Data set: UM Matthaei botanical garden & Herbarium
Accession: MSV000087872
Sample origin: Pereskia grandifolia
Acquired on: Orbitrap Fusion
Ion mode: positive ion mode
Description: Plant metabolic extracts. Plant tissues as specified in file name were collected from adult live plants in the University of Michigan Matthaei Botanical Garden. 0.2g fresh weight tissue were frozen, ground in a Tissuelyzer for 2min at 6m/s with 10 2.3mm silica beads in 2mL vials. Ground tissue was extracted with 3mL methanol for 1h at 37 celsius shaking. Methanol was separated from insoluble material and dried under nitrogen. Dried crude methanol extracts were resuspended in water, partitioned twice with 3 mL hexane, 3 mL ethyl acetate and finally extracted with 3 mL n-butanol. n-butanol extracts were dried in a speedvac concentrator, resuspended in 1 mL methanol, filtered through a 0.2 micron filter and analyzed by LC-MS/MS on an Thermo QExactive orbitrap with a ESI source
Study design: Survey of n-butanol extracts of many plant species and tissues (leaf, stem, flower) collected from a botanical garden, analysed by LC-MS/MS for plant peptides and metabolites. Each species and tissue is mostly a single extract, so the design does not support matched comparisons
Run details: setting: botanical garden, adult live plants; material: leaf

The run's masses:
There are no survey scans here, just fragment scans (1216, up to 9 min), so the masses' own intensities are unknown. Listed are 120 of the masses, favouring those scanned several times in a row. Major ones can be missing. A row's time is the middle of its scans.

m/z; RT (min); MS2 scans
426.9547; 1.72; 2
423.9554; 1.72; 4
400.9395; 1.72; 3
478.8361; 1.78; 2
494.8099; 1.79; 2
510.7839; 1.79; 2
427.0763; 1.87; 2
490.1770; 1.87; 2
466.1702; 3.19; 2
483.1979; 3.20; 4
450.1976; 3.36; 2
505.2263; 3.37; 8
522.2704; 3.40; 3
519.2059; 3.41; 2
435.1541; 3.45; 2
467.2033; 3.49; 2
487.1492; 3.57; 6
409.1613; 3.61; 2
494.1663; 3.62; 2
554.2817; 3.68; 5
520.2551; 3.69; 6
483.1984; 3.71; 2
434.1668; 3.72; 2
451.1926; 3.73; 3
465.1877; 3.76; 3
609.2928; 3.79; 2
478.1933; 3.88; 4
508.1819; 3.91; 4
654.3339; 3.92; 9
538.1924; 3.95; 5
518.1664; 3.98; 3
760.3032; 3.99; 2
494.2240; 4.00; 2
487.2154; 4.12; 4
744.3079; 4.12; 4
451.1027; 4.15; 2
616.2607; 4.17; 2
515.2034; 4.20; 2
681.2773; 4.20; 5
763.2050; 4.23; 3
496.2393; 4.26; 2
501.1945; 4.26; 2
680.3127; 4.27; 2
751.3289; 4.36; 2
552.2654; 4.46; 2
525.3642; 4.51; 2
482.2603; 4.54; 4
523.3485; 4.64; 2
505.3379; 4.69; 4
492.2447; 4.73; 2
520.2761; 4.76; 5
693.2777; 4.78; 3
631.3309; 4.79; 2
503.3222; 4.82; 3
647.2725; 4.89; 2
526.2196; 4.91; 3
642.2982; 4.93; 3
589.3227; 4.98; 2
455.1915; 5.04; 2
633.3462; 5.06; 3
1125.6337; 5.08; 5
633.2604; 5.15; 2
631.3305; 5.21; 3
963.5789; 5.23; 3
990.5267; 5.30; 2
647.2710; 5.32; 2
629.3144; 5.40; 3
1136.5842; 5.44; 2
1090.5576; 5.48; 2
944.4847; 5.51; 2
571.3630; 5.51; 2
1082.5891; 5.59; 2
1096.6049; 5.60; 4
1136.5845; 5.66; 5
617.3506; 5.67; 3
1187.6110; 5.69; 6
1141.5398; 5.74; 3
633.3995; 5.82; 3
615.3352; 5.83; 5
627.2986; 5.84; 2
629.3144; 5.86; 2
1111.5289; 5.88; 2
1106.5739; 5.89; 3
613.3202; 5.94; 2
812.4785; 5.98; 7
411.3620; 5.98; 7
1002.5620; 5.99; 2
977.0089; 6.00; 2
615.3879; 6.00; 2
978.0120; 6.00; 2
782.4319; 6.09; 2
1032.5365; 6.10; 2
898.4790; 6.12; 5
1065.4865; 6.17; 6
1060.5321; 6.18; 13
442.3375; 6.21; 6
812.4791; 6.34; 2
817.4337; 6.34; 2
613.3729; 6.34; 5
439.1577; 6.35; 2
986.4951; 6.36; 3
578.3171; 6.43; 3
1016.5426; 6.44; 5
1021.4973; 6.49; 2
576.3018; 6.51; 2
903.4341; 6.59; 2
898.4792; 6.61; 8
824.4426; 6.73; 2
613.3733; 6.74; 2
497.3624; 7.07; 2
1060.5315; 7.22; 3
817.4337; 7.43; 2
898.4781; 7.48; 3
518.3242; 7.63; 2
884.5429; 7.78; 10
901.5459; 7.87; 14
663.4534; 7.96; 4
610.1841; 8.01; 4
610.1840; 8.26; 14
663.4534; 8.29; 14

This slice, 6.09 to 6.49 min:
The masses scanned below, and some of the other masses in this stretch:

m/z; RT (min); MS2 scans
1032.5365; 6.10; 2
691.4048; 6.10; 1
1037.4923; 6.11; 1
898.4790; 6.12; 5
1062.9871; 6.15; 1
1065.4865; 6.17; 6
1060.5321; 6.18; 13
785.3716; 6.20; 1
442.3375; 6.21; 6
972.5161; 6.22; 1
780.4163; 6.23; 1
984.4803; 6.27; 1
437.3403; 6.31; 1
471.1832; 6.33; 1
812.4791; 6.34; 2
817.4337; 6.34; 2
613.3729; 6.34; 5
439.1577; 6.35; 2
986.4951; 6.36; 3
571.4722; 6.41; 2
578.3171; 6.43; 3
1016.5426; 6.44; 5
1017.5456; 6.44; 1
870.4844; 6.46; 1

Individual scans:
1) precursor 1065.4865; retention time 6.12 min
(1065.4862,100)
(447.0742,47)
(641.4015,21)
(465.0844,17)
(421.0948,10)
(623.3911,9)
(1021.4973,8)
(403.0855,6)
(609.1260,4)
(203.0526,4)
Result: C51H78NaO22+; most likely C51H78O22 as [M+Na]+. No structure assigned. Estimated probability 0.95.
Peak assignments:
- 203.0526 C6H12NaO6+
- 403.0855 C14H20NaO12+
- 421.0948 C14H22NaO13+
- 447.0742 C15H20NaO14+
- 465.0844 C15H22NaO15+
- 609.1260 C21H30NaO19+
- 623.3911 C36H56NaO7+
- 641.4015 C36H58NaO8+
- 1021.4973 C50H78NaO20+ (loss of CO2)
- 1065.4862 C51H78NaO22+ precursor

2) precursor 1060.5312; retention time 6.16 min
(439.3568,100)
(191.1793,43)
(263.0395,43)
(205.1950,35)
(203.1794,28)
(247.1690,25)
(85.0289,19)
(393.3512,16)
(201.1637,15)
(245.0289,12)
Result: Appears at about the same time as scan 1, and the two masses fit one molecule, C51H78O22, as [M+Na]+ there and [M+NH4]+ here. So this ion is probably C51H82NO22+.
Peak assignments:
- 85.0289 C4H5O2+
- 191.1793 C14H23+
- 201.1637 C15H21+
- 203.1794 C15H23+
- 205.1950 C15H25+
- 245.0289 C9H9O8+
- 247.1690 C16H23O2+
- 263.0395 C9H11O9+
- 393.3512 C29H45+
- 439.3568 C30H47O2+

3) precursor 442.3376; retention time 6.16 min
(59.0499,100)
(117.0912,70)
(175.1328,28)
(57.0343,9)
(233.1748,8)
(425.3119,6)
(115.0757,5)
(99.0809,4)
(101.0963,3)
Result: [M+NH4]+ of C21H44O8, probably PPG (7), CC(O)COC(C)COC(C)COC(C)COC(C)COC(C)COC(C)CO. Estimated probability 0.86. Class: Organooxygen compounds.
Ranked candidates for C21H44O8 [M+NH4]+:
- 86% PPG (7), CC(O)COC(C)COC(C)COC(C)COC(C)COC(C)COC(C)CO
- 3% CC(O)COCC(C)OCC(C)OCC(C)OCC(C)OCC(C)OCC(C)O
- 11% other
Peak assignments:
- 57.0343 C3H5O+
- 59.0499 C3H7O+
- 115.0757 C6H11O2+
- 117.0912 C6H13O2+
- 175.1328 C9H19O3+
- 233.1748 C12H25O4+
- 425.3119 C21H45O8+ (loss of NH3)

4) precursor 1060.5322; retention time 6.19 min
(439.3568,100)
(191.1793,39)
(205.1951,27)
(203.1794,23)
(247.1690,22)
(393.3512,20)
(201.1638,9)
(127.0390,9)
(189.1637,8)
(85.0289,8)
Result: Elutes with scan 1, and together they fit one molecule, C51H78O22, as [M+Na]+ there and [M+NH4]+ here. The ion is then C51H82NO22+.
Peak assignments:
- 85.0289 C4H5O2+
- 127.0390 C6H7O3+
- 189.1637 C14H21+
- 191.1793 C14H23+
- 201.1638 C15H21+
- 203.1794 C15H23+
- 205.1951 C15H25+
- 247.1690 C16H23O2+
- 393.3512 C29H45+
- 439.3568 C30H47O2+

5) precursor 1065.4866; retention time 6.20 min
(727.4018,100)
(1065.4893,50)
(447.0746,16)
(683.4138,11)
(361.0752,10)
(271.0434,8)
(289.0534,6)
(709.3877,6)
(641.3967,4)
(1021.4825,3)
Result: C51H78NaO22+; most likely C51H78O22 as [M+Na]+. No structure assigned. Estimated probability 0.96.
Peak assignments:
- 271.0434 C9H12NaO8+
- 289.0534 C9H14NaO9+
- 361.0752 C12H18NaO11+
- 447.0746 C15H20NaO14+
- 727.4018 C39H60NaO11+
- 1065.4893 C51H78NaO22+ precursor

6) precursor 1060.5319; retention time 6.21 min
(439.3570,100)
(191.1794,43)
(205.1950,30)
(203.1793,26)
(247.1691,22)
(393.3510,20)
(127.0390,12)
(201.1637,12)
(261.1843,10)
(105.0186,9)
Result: Comes out with scan 1, and the two masses fit one molecule, C51H78O22, as [M+Na]+ there and [M+NH4]+ here. That would make the ion C51H82NO22+.
Peak assignments:
- 105.0186 C3H5O4+
- 127.0390 C6H7O3+
- 191.1794 C14H23+
- 201.1637 C15H21+
- 203.1793 C15H23+
- 205.1950 C15H25+
- 247.1691 C16H23O2+
- 261.1843 C17H25O2+
- 393.3510 C29H45+
- 439.3570 C30H47O2+

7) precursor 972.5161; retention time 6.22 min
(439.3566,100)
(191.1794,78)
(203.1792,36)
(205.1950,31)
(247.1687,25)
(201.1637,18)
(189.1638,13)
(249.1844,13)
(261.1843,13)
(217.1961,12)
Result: C48H78NO19+; most likely C48H74O19 as [M+NH4]+. No structure assigned. Estimated probability 0.87. Class: Prenol lipids.
Peak assignments:
- 189.1638 C14H21+
- 191.1794 C14H23+
- 201.1637 C15H21+
- 203.1792 C15H23+
- 205.1950 C15H25+
- 217.1961 C16H25+
- 247.1687 C16H23O2+
- 249.1844 C16H25O2+
- 261.1843 C17H25O2+
- 439.3566 C30H47O2+

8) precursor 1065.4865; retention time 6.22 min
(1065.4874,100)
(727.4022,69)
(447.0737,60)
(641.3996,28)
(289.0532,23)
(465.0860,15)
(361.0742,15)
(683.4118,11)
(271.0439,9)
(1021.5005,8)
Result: C51H78NaO22+; most likely C51H78O22 as [M+Na]+. No structure assigned. Estimated probability 0.96.
Peak assignments:
- 289.0532 C9H14NaO9+
- 361.0742 C12H18NaO11+
- 447.0737 C15H20NaO14+
- 465.0860 C15H22NaO15+
- 683.4118 C38H60NaO9+
- 727.4022 C39H60NaO11+
- 1021.5005 C50H78NaO20+ (loss of CO2)
- 1065.4874 C51H78NaO22+ precursor

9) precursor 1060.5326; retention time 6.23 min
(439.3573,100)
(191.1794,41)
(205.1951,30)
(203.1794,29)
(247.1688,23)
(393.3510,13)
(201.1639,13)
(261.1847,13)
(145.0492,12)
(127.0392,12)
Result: Elutes with scan 1, and the two masses fit one molecule, C51H78O22, as [M+Na]+ there and [M+NH4]+ here. The ion is then C51H82NO22+.
Peak assignments:
- 127.0392 C6H7O3+
- 145.0492 C6H9O4+
- 191.1794 C14H23+
- 201.1639 C15H21+
- 203.1794 C15H23+
- 205.1951 C15H25+
- 247.1688 C16H23O2+
- 261.1847 C17H25O2+
- 393.3510 C29H45+
- 439.3573 C30H47O2+

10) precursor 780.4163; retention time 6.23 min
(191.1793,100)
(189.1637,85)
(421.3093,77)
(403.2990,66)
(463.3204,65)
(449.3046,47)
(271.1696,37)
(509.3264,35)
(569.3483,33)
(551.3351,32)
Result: Tentative composition C40H62NO14+. Estimated probability 0.57.
Peak assignments:
- 189.1637 C14H21+
- 191.1793 C14H23+
- 271.1696 C18H23O2+
- 403.2990 C29H39O+
- 421.3093 C29H41O2+
- 449.3046 C30H41O3+
- 463.3204 C31H43O3+
- 509.3264 C32H45O5+
- 569.3483 C34H49O7+

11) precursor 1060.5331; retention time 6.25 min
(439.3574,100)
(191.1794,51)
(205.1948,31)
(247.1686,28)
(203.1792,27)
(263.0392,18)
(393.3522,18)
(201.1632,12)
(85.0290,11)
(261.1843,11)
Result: Comes out with scan 1, and together they fit one molecule, C51H78O22, as [M+Na]+ there and [M+NH4]+ here. So this ion is probably C51H82NO22+.
Peak assignments:
- 85.0290 C4H5O2+
- 191.1794 C14H23+
- 201.1632 C15H21+
- 203.1792 C15H23+
- 205.1948 C15H25+
- 247.1686 C16H23O2+
- 261.1843 C17H25O2+
- 263.0392 C9H11O9+
- 393.3522 C29H45+
- 439.3574 C30H47O2+

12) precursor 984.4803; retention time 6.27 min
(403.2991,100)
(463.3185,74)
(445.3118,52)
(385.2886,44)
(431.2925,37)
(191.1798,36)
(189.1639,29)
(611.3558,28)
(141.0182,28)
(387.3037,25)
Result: Low-mass fragments fit 141.0182 C6H5O4+.

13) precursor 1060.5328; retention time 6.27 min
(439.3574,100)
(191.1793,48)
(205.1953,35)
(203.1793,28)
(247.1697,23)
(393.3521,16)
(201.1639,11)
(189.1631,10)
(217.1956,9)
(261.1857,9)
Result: Comes out with scan 1, and together they fit one molecule, C51H78O22, as [M+Na]+ there and [M+NH4]+ here. The ion is then C51H82NO22+.
Peak assignments:
- 189.1631 C14H21+
- 191.1793 C14H23+
- 201.1639 C15H21+
- 203.1793 C15H23+
- 205.1953 C15H25+
- 217.1956 C16H25+
- 247.1697 C16H23O2+
- 261.1857 C17H25O2+
- 393.3521 C29H45+
- 439.3574 C30H47O2+

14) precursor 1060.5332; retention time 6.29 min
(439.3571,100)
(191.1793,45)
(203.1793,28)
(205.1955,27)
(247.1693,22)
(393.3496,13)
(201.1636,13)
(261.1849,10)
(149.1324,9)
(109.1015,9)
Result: Comes out with scan 1, and the two masses fit one molecule, C51H78O22, as [M+Na]+ there and [M+NH4]+ here. So this ion is probably C51H82NO22+.
Peak assignments:
- 109.1015 C8H13+
- 149.1324 C11H17+
- 191.1793 C14H23+
- 201.1636 C15H21+
- 203.1793 C15H23+
- 205.1955 C15H25+
- 247.1693 C16H23O2+
- 261.1849 C17H25O2+
- 439.3571 C30H47O2+

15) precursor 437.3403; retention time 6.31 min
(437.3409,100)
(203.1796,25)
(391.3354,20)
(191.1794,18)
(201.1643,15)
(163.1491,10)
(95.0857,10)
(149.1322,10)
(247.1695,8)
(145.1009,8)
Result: Tentative composition C30H45O2+. Estimated probability 0.88.
Peak assignments:
- 95.0857 C7H11+
- 145.1009 C11H13+
- 149.1322 C11H17+
- 163.1491 C12H19+
- 191.1794 C14H23+
- 201.1643 C15H21+
- 203.1796 C15H23+
- 247.1695 C16H23O2+
- 391.3354 C29H43+ (loss of CH2O2)
- 437.3409 C30H45O2+ precursor

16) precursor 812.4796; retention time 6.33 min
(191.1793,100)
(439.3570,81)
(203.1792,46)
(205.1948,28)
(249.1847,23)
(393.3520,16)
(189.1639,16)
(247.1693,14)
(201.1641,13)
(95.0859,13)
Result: C42H70NO14+; most likely C42H66O14 as [M+NH4]+. No structure assigned. Estimated probability 0.98. Class: Prenol lipids.
Ranked candidates for C42H66O14 [M+NH4]+:
- 7% Calendulaglycoside E, CC1(C)CCC2(C(=O)O)CCC3(C)C(=CCC4C5(C)CCC(OC6OC(C(=O)O)C(OC7OC(CO)C(O)C(O)C7O)C(O)C6O)C(C)(C)C5CCC43C)C2C1
- 4% CC1(C)CCC2(C(=O)O)CCC3(C)C(=CCC4C5(C)CCC(OC6OC(CO)C(O)C(O)C6OC6OC(C(=O)O)C(O)C(O)C6O)C(C)(C)C5CCC43C)C2C1
- 89% other
Peak assignments:
- 95.0859 C7H11+
- 189.1639 C14H21+
- 191.1793 C14H23+
- 201.1641 C15H21+
- 203.1792 C15H23+
- 205.1948 C15H25+
- 247.1693 C16H23O2+
- 249.1847 C16H25O2+
- 393.3520 C29H45+
- 439.3570 C30H47O2+

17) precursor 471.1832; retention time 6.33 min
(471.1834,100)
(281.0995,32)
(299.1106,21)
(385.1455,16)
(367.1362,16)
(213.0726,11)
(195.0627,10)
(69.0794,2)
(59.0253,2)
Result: [M+Na]+ of C20H32O11, probably CC(O)CC(=O)OC(C)CC(=O)OC(C)CC(=O)OC(C)CC(=O)OC(C)CC(=O)O. Estimated probability 0.78. Class: Carboxylic acids and derivatives.
Ranked candidates for C20H32O11 [M+Na]+:
- 78% CC(O)CC(=O)OC(C)CC(=O)OC(C)CC(=O)OC(C)CC(=O)OC(C)CC(=O)O
- 22% other
Peak assignments:
- 195.0627 C8H12NaO4+
- 213.0726 C8H14NaO5+
- 281.0995 C12H18NaO6+
- 299.1106 C12H20NaO7+
- 367.1362 C16H24NaO8+
- 471.1834 C20H32NaO11+ precursor

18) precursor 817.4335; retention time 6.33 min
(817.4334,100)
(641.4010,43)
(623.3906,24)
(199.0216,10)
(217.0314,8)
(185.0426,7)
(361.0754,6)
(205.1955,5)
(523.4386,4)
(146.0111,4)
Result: Elutes with scan 16, and the two masses fit one molecule, C42H66O14, as [M+NH4]+ there and [M+Na]+ here. [M+Na]+ of C42H66O14; probably Wedelin, CC1(C)CCC2(C(=O)OC3OC(CO)C(O)C(O)C3O)CCC3(C)C(=CCC4C5(C)CCC(OC6OC(C(=O)O)C(O)C(O)C6O)C(C)(C)C5CCC43C)C2C1 or a near isomer. Estimated probability 0.74.
Ranked candidates for C42H66O14 [M+Na]+:
- 7% Wedelin, CC1(C)CCC2(C(=O)OC3OC(CO)C(O)C(O)C3O)CCC3(C)C(=CCC4C5(C)CCC(OC6OC(C(=O)O)C(O)C(O)C6O)C(C)(C)C5CCC43C)C2C1
- 4% CC1CCC2(C(=O)OC3OC(CO)C(O)C(O)C3O)CCC3(C)C(=CCC4C5(C)CCC(OC6OC(C(=O)O)C(O)C(O)C6O)C(C)(C)C5CCC43C)C2C1C
- 89% other
Peak assignments:
- 185.0426 C6H10NaO5+
- 199.0216 C6H8NaO6+
- 205.1955 C15H25+
- 217.0314 C6H10NaO7+
- 623.3906 C36H56NaO7+
- 641.4010 C36H58NaO8+
- 817.4334 C42H66NaO14+ precursor

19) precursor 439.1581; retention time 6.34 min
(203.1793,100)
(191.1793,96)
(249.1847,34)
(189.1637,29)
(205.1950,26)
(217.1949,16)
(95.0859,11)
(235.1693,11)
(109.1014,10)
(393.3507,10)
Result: Low-mass fragments fit 109.1014 C8H13+, 95.0859 C7H11+. Candidate ion formulas, none certain: C19H28NaO10+, score 0.14.

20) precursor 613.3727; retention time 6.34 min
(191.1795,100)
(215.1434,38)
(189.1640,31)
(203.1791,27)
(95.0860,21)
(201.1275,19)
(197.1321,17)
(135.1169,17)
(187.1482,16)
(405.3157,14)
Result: C36H53O8+; most likely C36H52O8 as [M+H]+. No structure assigned. Estimated probability 0.84.
Peak assignments:
- 95.0860 C7H11+
- 135.1169 C10H15+
- 187.1482 C14H19+
- 189.1640 C14H21+
- 191.1795 C14H23+
- 197.1321 C15H17+
- 201.1275 C14H17O+
- 203.1791 C15H23+
- 215.1434 C15H19O+
- 405.3157 C29H41O+

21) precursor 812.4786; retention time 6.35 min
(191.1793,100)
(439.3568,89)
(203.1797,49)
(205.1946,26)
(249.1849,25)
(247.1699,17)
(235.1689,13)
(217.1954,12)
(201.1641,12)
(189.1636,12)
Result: Appears at about the same time as scan 18, and the two masses fit one molecule, C42H66O14, as [M+Na]+ there and [M+NH4]+ here. The ion is then C42H70NO14+.
Ranked candidates for C42H66O14 [M+NH4]+:
- 7% Calendulaglycoside E, CC1(C)CCC2(C(=O)O)CCC3(C)C(=CCC4C5(C)CCC(OC6OC(C(=O)O)C(OC7OC(CO)C(O)C(O)C7O)C(O)C6O)C(C)(C)C5CCC43C)C2C1
- 4% CC1(C)CCC2(C(=O)O)CCC3(C)C(=CCC4C5(C)CCC(OC6OC(CO)C(O)C(O)C6OC6OC(C(=O)O)C(O)C(O)C6O)C(C)(C)C5CCC43C)C2C1
- 89% other
Peak assignments:
- 189.1636 C14H21+
- 191.1793 C14H23+
- 201.1641 C15H21+
- 203.1797 C15H23+
- 205.1946 C15H25+
- 217.1954 C16H25+
- 235.1689 C15H23O2+
- 247.1699 C16H23O2+
- 249.1849 C16H25O2+
- 439.3568 C30H47O2+

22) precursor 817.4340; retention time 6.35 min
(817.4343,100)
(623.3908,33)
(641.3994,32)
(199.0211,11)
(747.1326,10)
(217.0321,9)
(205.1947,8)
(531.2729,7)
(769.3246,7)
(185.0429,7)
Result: Comes out with scan 16, and together they fit one molecule, C42H66O14, as [M+NH4]+ there and [M+Na]+ here. [M+Na]+ of C42H66O14; probably Wedelin, CC1(C)CCC2(C(=O)OC3OC(CO)C(O)C(O)C3O)CCC3(C)C(=CCC4C5(C)CCC(OC6OC(C(=O)O)C(O)C(O)C6O)C(C)(C)C5CCC43C)C2C1 or a near isomer.

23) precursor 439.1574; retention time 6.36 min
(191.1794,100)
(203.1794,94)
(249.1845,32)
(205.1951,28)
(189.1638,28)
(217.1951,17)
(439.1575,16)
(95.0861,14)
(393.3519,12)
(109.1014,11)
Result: C19H28NaO10+; most likely C19H28O10 as [M+Na]+. No structure assigned. A better scan would help confirm this. Estimated probability 0.87.
Peak assignments:
- 95.0861 C7H11+
- 109.1014 C8H13+
- 189.1638 C14H21+
- 191.1794 C14H23+
- 203.1794 C15H23+
- 205.1951 C15H25+
- 249.1845 C16H25O2+
- 439.1575 C19H28NaO10+ precursor

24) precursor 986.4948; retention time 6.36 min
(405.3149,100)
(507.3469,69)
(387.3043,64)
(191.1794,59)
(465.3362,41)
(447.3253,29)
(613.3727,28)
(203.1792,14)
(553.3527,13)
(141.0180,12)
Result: C48H76NO20+; most likely C48H72O20 as [M+NH4]+. No structure assigned. Estimated probability 0.97.
Peak assignments:
- 141.0180 C6H5O4+
- 191.1794 C14H23+
- 203.1792 C15H23+
- 387.3043 C29H39+
- 405.3149 C29H41O+
- 447.3253 C31H43O2+
- 465.3362 C31H45O3+
- 507.3469 C33H47O4+
- 553.3527 C34H49O6+
- 613.3727 C36H53O8+

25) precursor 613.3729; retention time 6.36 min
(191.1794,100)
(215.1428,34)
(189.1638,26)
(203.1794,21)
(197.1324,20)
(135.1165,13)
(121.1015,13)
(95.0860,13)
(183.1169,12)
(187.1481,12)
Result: C36H53O8+; most likely C36H52O8 as [M+H]+. No structure assigned. Estimated probability 0.85.
Peak assignments:
- 95.0860 C7H11+
- 121.1015 C9H13+
- 135.1165 C10H15+
- 183.1169 C14H15+
- 187.1481 C14H19+
- 189.1638 C14H21+
- 191.1794 C14H23+
- 197.1324 C15H17+
- 203.1794 C15H23+
- 215.1428 C15H19O+

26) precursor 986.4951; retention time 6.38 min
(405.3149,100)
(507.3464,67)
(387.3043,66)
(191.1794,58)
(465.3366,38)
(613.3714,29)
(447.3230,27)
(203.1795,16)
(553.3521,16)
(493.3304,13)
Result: C48H76NO20+; most likely C48H72O20 as [M+NH4]+. No structure assigned. Estimated probability 0.96.
Peak assignments:
- 191.1794 C14H23+
- 203.1795 C15H23+
- 387.3043 C29H39+
- 405.3149 C29H41O+
- 465.3366 C31H45O3+
- 493.3304 C32H45O4+
- 507.3464 C33H47O4+
- 553.3521 C34H49O6+

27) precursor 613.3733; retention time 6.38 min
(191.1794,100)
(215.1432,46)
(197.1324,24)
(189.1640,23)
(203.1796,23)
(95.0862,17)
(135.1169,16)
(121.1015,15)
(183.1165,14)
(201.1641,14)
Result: C36H53O8+; most likely C36H52O8 as [M+H]+. No structure assigned. Estimated probability 0.83.
Peak assignments:
- 95.0862 C7H11+
- 121.1015 C9H13+
- 135.1169 C10H15+
- 183.1165 C14H15+
- 189.1640 C14H21+
- 191.1794 C14H23+
- 197.1324 C15H17+
- 201.1641 C15H21+
- 203.1796 C15H23+
- 215.1432 C15H19O+

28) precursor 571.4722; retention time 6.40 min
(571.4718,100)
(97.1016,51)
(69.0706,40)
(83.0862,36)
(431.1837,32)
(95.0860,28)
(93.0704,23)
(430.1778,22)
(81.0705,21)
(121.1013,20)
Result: Tentative composition C37H63O4+.
Peak assignments:
- 69.0706 C5H9+
- 81.0705 C6H9+
- 83.0862 C6H11+
- 93.0704 C7H9+
- 95.0860 C7H11+
- 97.1016 C7H13+
- 121.1013 C9H13+
- 571.4718 C37H63O4+ precursor

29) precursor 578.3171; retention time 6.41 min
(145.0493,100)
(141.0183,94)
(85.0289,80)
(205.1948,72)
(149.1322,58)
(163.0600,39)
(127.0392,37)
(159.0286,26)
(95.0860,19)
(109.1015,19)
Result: C27H48NO12+; most likely C27H44O12 as [M+NH4]+. No structure assigned. Estimated probability 0.97.
Peak assignments:
- 85.0289 C4H5O2+
- 95.0860 C7H11+
- 109.1015 C8H13+
- 127.0392 C6H7O3+
- 141.0183 C6H5O4+
- 145.0493 C6H9O4+
- 149.1322 C11H17+
- 159.0286 C6H7O5+
- 163.0600 C6H11O5+
- 205.1948 C15H25+

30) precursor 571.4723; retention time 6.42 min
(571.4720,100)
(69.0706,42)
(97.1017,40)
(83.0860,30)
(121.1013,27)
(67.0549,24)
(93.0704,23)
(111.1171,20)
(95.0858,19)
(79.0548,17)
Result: Tentative composition C37H63O4+.
Peak assignments:
- 67.0549 C5H7+
- 69.0706 C5H9+
- 79.0548 C6H7+
- 83.0860 C6H11+
- 93.0704 C7H9+
- 95.0858 C7H11+
- 97.1017 C7H13+
- 111.1171 C8H15+
- 121.1013 C9H13+
- 571.4720 C37H63O4+ precursor

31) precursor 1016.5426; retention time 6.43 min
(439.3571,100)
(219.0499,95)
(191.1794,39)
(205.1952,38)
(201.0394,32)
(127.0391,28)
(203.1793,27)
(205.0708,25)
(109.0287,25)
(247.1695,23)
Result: C50H82NO20+; most likely C50H78O20 as [M+NH4]+. No structure assigned. Estimated probability 0.90.
Peak assignments:
- 109.0287 C6H5O2+
- 127.0391 C6H7O3+
- 191.1794 C14H23+
- 201.0394 C8H9O6+
- 203.1793 C15H23+
- 205.0708 C8H13O6+
- 205.1952 C15H25+
- 219.0499 C8H11O7+
- 247.1695 C16H23O2+
- 439.3571 C30H47O2+

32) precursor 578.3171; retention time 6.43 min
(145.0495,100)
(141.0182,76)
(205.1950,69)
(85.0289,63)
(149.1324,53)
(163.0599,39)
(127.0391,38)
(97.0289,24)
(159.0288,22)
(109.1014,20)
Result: C27H48NO12+; most likely C27H44O12 as [M+NH4]+. No structure assigned. Estimated probability 0.98.
Peak assignments:
- 85.0289 C4H5O2+
- 97.0289 C5H5O2+
- 109.1014 C8H13+
- 127.0391 C6H7O3+
- 141.0182 C6H5O4+
- 145.0495 C6H9O4+
- 149.1324 C11H17+
- 159.0288 C6H7O5+
- 163.0599 C6H11O5+
- 205.1950 C15H25+

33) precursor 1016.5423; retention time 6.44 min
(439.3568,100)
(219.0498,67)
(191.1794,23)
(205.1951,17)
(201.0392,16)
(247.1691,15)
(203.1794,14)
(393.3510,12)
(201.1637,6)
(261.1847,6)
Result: C50H82NO20+; most likely C50H78O20 as [M+NH4]+. No structure assigned. A better scan would help confirm this. Estimated probability 0.86.
Peak assignments:
- 191.1794 C14H23+
- 201.0392 C8H9O6+
- 201.1637 C15H21+
- 203.1794 C15H23+
- 205.1951 C15H25+
- 219.0498 C8H11O7+
- 247.1691 C16H23O2+
- 261.1847 C17H25O2+
- 393.3510 C29H45+
- 439.3568 C30H47O2+

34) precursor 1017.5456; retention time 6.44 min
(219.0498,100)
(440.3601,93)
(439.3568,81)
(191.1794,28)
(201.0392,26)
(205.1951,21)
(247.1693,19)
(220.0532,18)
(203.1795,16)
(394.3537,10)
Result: C50H82NO20+; most likely C50H78O20 as [M+NH4]+. No structure assigned. The selected precursor is its M+1 isotope peak. Estimated probability 0.72.

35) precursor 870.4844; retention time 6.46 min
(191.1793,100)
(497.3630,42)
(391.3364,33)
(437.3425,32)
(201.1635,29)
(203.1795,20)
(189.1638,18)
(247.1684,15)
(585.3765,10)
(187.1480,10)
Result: C44H72NO16+; most likely C44H68O16 as [M+NH4]+. No structure assigned. Estimated probability 0.98. Class: Prenol lipids.
Ranked candidates for C44H68O16 [M+NH4]+:
- 7% CC(=O)OC1CC(C)(C(=O)O)CC2C3=CCC4C5(C)CCC(OC6OC(C(=O)O)C(O)C(O)C6OC6OC(CO)C(O)C(O)C6O)C(C)(C)C5CCC4(C)C3(C)CCC12C
- 3% CC(=O)OCC1(C)CCC2(C(=O)OC3OC(CO)C(O)C(O)C3O)CCC3(C)C(=CCC4C5(C)CCC(OC6OC(C(=O)O)C(O)C(O)C6O)C(C)(C)C5CCC43C)C2C1 (in silico)
- 90% other
Peak assignments:
- 187.1480 C14H19+
- 189.1638 C14H21+
- 191.1793 C14H23+
- 201.1635 C15H21+
- 203.1795 C15H23+
- 247.1684 C16H23O2+
- 391.3364 C29H43+
- 437.3425 C30H45O2+
- 497.3630 C32H49O4+

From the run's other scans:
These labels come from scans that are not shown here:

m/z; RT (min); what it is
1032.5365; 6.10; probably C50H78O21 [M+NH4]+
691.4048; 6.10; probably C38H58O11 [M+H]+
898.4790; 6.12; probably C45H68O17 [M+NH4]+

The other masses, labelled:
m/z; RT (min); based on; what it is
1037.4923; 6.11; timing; probably [M+Na]+ of the molecule that gives 1032.5365 (C50H78O21)
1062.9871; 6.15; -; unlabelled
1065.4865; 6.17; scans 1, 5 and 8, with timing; probably [M+Na]+ of the molecule that gives 1060.5321 (C51H78O22)
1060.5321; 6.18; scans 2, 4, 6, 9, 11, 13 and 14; probably C51H78O22 [M+NH4]+
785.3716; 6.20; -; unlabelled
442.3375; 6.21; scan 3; likely PPG (7), C21H44O8 [M+NH4]+, usually a lab contaminant
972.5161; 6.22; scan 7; probably C48H74O19 [M+NH4]+
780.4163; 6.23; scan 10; tentatively C40H62NO14+
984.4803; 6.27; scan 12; unlabelled
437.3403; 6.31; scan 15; tentatively C30H45O2+
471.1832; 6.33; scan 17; likely CC(O)CC(=O)OC(C)CC(=O)OC(C)CC(=O)OC(C)CC(=O)OC(C)CC(=O)O, C20H32O11 [M+Na]+
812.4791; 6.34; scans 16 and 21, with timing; probably [M+NH4]+ of the molecule that gives 817.4337 (likely Wedelin or an isomer)
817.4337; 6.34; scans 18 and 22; likely Wedelin or an isomer, C42H66O14 [M+Na]+
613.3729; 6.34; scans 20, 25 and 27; probably C36H52O8 [M+H]+
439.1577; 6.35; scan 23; probably C19H28O10 [M+Na]+
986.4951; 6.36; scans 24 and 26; probably C48H72O20 [M+NH4]+
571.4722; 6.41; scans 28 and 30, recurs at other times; tentatively C37H63O4+ (perhaps background, or a peak's tail)
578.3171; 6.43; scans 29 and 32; probably C27H44O12 [M+NH4]+
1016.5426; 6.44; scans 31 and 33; probably C50H78O20 [M+NH4]+
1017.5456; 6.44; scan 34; perhaps an isotope peak of C50H82NO20+
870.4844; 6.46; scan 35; probably C44H68O16 [M+NH4]+

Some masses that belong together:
- At 6.10 min, 2 masses probably come from one molecule, C50H78O21: 1032.5365 [M+NH4]+ and 1037.4923 [M+Na]+.
- At 6.18 min, 2 masses probably come from one molecule, C51H78O22: 1060.5321 [M+NH4]+ and 1065.4865 [M+Na]+.
- At 6.34 min, 2 masses probably come from one molecule, likely Wedelin or an isomer (C42H66O14): 817.4337 [M+Na]+ and 812.4791 [M+NH4]+.